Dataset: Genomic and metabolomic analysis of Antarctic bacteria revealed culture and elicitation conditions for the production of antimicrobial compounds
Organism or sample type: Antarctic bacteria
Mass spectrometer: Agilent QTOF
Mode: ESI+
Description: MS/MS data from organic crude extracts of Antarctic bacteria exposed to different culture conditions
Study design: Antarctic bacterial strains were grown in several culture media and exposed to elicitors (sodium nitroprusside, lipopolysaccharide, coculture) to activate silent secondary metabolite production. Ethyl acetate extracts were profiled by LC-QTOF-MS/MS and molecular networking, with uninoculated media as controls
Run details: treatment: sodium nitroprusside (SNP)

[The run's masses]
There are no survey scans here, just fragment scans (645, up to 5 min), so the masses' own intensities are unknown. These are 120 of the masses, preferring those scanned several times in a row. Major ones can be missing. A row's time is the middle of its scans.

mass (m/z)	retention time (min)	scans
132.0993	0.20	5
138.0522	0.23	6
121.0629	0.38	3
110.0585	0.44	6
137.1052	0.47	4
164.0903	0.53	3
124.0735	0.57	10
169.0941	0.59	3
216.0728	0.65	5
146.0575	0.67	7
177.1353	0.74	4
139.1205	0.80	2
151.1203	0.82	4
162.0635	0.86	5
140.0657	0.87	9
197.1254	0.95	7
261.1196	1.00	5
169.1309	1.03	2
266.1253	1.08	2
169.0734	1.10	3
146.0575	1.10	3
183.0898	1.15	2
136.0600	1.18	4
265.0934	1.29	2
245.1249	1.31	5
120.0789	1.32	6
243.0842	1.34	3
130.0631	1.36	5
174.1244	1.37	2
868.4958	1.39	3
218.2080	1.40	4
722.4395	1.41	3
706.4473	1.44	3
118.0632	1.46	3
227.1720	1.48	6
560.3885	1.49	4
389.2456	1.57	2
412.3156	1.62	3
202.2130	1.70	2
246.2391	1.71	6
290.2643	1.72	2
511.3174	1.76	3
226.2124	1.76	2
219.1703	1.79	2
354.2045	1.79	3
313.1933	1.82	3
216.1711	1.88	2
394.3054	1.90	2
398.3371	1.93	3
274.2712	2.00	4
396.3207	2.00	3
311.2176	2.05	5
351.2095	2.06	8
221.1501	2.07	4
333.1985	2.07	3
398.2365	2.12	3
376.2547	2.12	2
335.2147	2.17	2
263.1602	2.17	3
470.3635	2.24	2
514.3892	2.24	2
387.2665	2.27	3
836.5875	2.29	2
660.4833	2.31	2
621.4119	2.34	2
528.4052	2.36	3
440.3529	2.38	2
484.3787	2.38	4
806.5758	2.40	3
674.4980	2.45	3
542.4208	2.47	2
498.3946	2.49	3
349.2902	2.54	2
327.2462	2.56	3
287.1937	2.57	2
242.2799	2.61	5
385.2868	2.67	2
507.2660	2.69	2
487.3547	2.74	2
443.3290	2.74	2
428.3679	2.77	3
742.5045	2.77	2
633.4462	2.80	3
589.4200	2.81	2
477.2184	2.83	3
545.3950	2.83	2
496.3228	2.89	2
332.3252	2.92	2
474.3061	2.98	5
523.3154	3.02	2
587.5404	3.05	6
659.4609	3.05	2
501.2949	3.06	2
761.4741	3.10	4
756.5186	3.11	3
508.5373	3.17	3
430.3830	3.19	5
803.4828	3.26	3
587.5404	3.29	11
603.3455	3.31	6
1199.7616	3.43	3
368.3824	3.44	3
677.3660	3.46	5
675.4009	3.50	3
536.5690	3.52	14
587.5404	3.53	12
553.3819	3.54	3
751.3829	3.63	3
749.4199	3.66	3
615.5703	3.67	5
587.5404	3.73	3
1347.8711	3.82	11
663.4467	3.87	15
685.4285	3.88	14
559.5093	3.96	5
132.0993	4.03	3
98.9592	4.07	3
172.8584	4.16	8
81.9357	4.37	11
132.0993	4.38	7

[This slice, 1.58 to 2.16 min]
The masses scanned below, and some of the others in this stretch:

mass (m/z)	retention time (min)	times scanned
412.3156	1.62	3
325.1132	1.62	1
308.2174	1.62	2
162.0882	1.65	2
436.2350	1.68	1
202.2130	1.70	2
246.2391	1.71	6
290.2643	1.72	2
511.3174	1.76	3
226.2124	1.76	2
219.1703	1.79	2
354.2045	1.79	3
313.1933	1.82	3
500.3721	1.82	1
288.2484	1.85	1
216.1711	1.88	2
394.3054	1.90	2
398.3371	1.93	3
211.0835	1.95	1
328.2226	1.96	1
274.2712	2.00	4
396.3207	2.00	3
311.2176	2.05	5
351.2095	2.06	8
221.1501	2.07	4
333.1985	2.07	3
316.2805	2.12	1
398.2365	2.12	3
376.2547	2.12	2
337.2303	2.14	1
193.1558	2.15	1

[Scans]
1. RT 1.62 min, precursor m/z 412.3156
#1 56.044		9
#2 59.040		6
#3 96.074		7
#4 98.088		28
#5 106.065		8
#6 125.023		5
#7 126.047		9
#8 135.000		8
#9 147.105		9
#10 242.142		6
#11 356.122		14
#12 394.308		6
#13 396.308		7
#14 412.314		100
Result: Mass differences fit H2O to 394.308. By mass alone: 106.065 C7H8N+. No formula scored well. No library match.

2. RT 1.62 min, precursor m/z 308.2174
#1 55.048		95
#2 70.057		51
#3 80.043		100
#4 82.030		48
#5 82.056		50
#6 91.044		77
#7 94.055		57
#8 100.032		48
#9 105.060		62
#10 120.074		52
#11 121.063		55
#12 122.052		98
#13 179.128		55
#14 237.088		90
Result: Tentative composition C18H30NO3+. This scan alone may not settle the call. Much of the strong signal is not assigned to this ion.

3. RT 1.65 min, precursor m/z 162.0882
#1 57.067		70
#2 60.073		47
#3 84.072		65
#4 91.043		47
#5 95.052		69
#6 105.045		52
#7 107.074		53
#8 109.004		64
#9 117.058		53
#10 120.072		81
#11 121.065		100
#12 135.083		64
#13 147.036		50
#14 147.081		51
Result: No formula scored well. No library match.

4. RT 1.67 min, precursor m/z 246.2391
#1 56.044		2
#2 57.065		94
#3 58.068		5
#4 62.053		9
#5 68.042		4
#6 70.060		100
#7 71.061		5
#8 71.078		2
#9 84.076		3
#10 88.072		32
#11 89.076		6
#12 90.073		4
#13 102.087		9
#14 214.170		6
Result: Tentative composition C14H32NO2+. This scan alone may not settle the call. Much of the strong signal is not assigned to this ion.

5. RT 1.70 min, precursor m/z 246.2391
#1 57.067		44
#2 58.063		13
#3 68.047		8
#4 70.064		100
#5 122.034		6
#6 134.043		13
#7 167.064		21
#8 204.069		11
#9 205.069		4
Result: Ion formula C14H32NO2+; adduct and structure open. This scan alone may not settle the call. Confidence 0.93.
Peak assignments:
  m/z 70.064 C4H8N+
  m/z 58.063 C3H8N+ (C11H24O2 lost)

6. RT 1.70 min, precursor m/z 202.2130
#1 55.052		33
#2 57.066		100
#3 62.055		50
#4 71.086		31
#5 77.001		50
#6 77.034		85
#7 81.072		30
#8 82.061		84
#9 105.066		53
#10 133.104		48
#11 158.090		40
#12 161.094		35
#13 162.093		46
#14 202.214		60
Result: No formula scored well. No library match.

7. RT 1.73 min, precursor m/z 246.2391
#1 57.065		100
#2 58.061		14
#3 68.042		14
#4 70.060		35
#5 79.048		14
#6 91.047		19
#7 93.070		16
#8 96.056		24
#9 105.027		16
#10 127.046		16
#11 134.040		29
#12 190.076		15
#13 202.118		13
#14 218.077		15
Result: Tentative composition C14H32NO2+. This scan alone may not settle the call. Much of the strong signal is not assigned to this ion.

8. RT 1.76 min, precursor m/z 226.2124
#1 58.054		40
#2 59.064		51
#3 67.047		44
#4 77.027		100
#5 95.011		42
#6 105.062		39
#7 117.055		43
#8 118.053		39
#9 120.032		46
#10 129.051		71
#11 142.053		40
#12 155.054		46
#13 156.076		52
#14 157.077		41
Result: No formula scored well. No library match.

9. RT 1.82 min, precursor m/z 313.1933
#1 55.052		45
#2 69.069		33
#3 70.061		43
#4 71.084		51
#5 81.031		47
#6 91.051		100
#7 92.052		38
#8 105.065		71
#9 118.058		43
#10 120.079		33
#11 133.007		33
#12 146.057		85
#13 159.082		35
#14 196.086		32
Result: By mass alone: 71.084 C5H11+, 69.069 C5H9+, 55.052 C4H7+. No formula scored well. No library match.

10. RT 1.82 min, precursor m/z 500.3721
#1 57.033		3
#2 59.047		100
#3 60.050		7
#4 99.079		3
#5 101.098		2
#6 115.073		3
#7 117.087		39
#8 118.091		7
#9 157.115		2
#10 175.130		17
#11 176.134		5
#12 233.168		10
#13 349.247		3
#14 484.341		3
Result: Tentative composition C24H54NO9+. This scan alone may not settle the call. Much of the strong signal is not assigned to this ion.

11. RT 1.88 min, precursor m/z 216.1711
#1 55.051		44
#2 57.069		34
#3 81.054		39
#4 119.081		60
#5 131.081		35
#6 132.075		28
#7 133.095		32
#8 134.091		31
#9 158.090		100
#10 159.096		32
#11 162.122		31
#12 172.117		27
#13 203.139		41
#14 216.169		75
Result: By mass alone: 162.122 C6H16N3O2+, 57.069 C4H9+. No formula scored well. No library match.

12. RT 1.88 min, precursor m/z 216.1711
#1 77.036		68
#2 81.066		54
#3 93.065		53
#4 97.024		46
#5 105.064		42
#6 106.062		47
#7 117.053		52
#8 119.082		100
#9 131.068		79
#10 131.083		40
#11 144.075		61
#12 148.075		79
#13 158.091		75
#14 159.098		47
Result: By mass alone: 144.075 C5H10N3O2+, 105.064 C3H9N2O2+. No formula scored well. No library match.

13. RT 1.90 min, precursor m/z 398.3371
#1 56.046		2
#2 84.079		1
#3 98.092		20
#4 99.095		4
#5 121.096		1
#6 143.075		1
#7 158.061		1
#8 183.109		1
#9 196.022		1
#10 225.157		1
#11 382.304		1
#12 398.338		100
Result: Ion formula C27H44NO+; adduct and structure open. This scan alone may not settle the call.

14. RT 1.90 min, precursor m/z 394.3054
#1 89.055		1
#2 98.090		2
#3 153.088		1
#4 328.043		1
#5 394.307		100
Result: Tentative composition C27H40NO+. This scan alone may not settle the call.

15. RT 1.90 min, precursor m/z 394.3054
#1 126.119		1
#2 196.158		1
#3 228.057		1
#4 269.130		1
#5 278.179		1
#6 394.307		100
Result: Tentative composition C27H40NO+. This scan alone may not settle the call.

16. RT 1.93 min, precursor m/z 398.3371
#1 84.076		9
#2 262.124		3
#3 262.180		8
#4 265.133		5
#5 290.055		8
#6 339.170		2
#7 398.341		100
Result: Ion formula C27H44NO+; adduct and structure open. This scan alone may not settle the call.

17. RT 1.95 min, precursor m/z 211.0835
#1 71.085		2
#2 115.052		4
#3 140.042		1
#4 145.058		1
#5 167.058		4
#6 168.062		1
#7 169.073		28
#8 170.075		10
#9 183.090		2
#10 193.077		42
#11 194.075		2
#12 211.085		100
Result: [M+H]+ of C13H10N2O, probably 1-acetyl beta carboline, CC(=O)c1nccc2c1[nH]c1ccccc12. Confidence 0.81. Class: Harmala alkaloids. This scan alone may not settle the call.
Structure candidates for C13H10N2O [M+H]+, most likely first:
  1-acetyl beta carboline, CC(=O)c1nccc2c1[nH]c1ccccc12 0.81
  none of these 0.19
Peak assignments:
  m/z 211.085 precursor
  m/z 193.077 C13H9N2+ (H2O lost)
  m/z 183.090 C12H11N2+ (CO lost)
  m/z 115.052 C9H7+ (C4H4N2O lost)

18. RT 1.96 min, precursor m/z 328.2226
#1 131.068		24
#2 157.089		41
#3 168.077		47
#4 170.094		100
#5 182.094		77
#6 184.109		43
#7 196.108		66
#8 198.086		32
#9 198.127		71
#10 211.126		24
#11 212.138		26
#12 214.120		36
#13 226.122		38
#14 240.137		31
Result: Candidate ion formulas, none certain: C16H30N3O4+, score 0.11. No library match.

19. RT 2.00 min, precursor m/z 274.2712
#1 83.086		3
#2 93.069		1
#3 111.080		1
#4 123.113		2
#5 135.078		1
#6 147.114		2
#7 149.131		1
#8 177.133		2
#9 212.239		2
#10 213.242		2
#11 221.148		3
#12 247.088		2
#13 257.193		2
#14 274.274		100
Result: Tentative composition C16H36NO2+. This scan alone may not settle the call.

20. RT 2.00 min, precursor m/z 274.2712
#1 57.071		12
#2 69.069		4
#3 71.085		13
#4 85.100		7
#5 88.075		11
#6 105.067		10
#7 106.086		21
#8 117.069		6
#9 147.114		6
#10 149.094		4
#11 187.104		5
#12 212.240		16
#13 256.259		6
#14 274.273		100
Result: Tentatively Lauryldiethanolamine, CCCCCCCCCCCCN(CCO)CCO or a related isomer (C16H35NO2, [M+H]+).

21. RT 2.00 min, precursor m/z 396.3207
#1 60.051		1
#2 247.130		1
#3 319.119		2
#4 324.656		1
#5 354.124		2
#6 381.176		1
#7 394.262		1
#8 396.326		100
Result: Tentative composition C27H42NO+. This scan alone may not settle the call.

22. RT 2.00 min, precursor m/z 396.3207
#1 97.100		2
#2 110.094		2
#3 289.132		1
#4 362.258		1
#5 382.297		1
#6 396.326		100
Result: Tentative composition C27H42NO+. This scan alone may not settle the call.

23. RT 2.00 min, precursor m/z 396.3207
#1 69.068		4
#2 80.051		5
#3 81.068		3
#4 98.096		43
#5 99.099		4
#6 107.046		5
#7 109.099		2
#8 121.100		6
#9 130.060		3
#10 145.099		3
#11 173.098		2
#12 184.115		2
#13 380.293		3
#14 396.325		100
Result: By mass alone: 98.096 C6H12N+. Candidate ion formulas, none certain: C22H42N3O3+, score 0.34. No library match.

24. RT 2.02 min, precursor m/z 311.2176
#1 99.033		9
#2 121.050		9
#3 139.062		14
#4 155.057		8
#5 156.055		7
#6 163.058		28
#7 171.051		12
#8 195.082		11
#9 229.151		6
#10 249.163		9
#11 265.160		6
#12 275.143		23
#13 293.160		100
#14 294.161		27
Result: Tentative composition C18H31O4+. This scan alone may not settle the call. Much of the strong signal is not assigned to this ion.

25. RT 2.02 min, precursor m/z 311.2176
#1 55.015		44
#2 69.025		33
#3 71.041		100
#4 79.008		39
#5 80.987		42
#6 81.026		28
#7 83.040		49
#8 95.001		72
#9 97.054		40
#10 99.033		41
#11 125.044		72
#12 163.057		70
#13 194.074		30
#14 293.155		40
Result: Tentative composition C18H31O4+. This scan alone may not settle the call. Much of the strong signal is not assigned to this ion.

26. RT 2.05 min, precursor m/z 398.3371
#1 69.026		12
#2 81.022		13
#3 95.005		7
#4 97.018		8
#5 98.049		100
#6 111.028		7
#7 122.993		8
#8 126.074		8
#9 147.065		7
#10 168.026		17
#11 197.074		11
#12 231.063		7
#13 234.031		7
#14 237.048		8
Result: Tentative composition C27H44NO+. This scan alone may not settle the call.

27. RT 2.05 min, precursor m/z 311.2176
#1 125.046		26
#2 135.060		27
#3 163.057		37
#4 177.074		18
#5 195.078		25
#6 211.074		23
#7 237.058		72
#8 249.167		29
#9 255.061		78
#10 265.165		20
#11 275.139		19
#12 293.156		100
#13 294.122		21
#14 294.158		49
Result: Tentative composition C18H31O4+. This scan alone may not settle the call. Much of the strong signal is not assigned to this ion.

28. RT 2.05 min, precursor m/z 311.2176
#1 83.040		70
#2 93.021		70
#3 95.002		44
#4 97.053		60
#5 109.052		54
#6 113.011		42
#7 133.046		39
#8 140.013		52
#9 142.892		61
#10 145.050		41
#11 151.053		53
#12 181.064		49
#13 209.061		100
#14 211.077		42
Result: Tentative composition C18H31O4+. This scan alone may not settle the call. Much of the strong signal is not assigned to this ion.

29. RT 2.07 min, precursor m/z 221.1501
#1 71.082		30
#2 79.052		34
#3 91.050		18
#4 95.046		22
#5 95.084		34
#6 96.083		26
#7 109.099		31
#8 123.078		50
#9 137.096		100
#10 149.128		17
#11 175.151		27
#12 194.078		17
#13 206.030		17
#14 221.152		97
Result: Tentative composition C12H22NaO2+. Confidence 0.68.
Peak assignments:
  m/z 221.152 precursor
  m/z 137.096 C9H13O+
  m/z 123.078 C6H12NaO+ (C6H10O lost)
  m/z 95.046 C4H8NaO+ (C8H14O lost)

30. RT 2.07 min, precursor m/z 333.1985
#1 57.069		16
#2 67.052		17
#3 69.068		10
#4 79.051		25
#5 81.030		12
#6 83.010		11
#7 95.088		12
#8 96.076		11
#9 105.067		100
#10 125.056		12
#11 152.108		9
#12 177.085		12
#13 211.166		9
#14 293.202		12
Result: By mass alone: 57.069 C4H9+. No formula scored well. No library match.

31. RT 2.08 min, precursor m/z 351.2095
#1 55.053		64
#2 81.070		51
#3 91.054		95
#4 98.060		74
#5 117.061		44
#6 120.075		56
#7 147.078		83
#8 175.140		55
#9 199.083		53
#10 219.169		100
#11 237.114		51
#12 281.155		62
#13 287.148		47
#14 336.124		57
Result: Mass differences fit C5H8O4 to 219.169. By mass alone: 81.070 C6H9+, 55.053 C4H7+. No formula scored well. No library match.

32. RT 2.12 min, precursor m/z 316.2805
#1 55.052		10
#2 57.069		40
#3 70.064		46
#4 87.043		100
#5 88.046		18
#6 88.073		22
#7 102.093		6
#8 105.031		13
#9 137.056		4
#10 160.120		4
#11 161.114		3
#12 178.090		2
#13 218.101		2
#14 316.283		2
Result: Ion formula C18H38NO3+; adduct and structure open. This scan alone may not settle the call. Confidence 0.94.
Peak assignments:
  m/z 316.283 precursor
  m/z 87.043 C4H7O2+
  m/z 70.064 C4H8N+
  m/z 57.069 C4H9+

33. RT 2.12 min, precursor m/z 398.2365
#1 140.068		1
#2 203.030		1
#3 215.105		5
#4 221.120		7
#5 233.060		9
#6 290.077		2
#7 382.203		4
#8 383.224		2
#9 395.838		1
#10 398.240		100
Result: Tentative composition C21H33N3NaO3+. Another ion of the same compound would help confirm this.

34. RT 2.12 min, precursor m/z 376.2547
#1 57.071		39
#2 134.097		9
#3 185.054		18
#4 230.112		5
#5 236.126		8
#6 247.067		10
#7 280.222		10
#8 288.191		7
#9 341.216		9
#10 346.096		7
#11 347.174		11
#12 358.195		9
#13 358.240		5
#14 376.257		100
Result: Tentative composition C21H34N3O3+. This scan alone may not settle the call.

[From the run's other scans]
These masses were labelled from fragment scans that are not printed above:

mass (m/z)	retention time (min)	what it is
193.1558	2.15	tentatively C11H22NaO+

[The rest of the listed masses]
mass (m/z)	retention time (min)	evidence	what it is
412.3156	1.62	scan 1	unknown
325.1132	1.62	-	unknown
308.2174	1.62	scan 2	tentatively C18H30NO3+ (the spectrum may be mixed)
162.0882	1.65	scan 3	unknown
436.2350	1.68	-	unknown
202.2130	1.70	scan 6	unknown
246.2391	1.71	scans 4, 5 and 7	tentatively C14H32NO2+ (the spectrum may be mixed)
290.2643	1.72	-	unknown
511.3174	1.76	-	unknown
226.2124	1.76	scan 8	unknown
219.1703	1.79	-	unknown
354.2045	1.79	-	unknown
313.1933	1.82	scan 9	unknown
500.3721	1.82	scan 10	tentatively C24H54NO9+ (the spectrum may be mixed)
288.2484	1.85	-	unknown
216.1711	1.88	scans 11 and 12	unknown
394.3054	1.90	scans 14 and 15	tentatively C27H40NO+
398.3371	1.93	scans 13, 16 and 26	probably C27H44NO+
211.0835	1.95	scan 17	likely 1-acetyl beta carboline, C13H10N2O [M+H]+
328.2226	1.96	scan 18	unknown
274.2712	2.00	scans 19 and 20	tentatively Lauryldiethanolamine or an isomer, C16H35NO2 [M+H]+, usually a lab contaminant
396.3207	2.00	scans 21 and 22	tentatively C27H42NO+
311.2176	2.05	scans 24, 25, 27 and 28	tentatively C18H31O4+ (the spectrum may be mixed)
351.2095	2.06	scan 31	unknown
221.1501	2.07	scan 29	tentatively C12H22NaO2+
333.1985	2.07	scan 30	unknown
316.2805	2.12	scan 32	probably C18H38NO3+
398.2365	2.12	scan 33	tentatively C21H33N3NaO3+
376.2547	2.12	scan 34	tentatively C21H34N3O3+
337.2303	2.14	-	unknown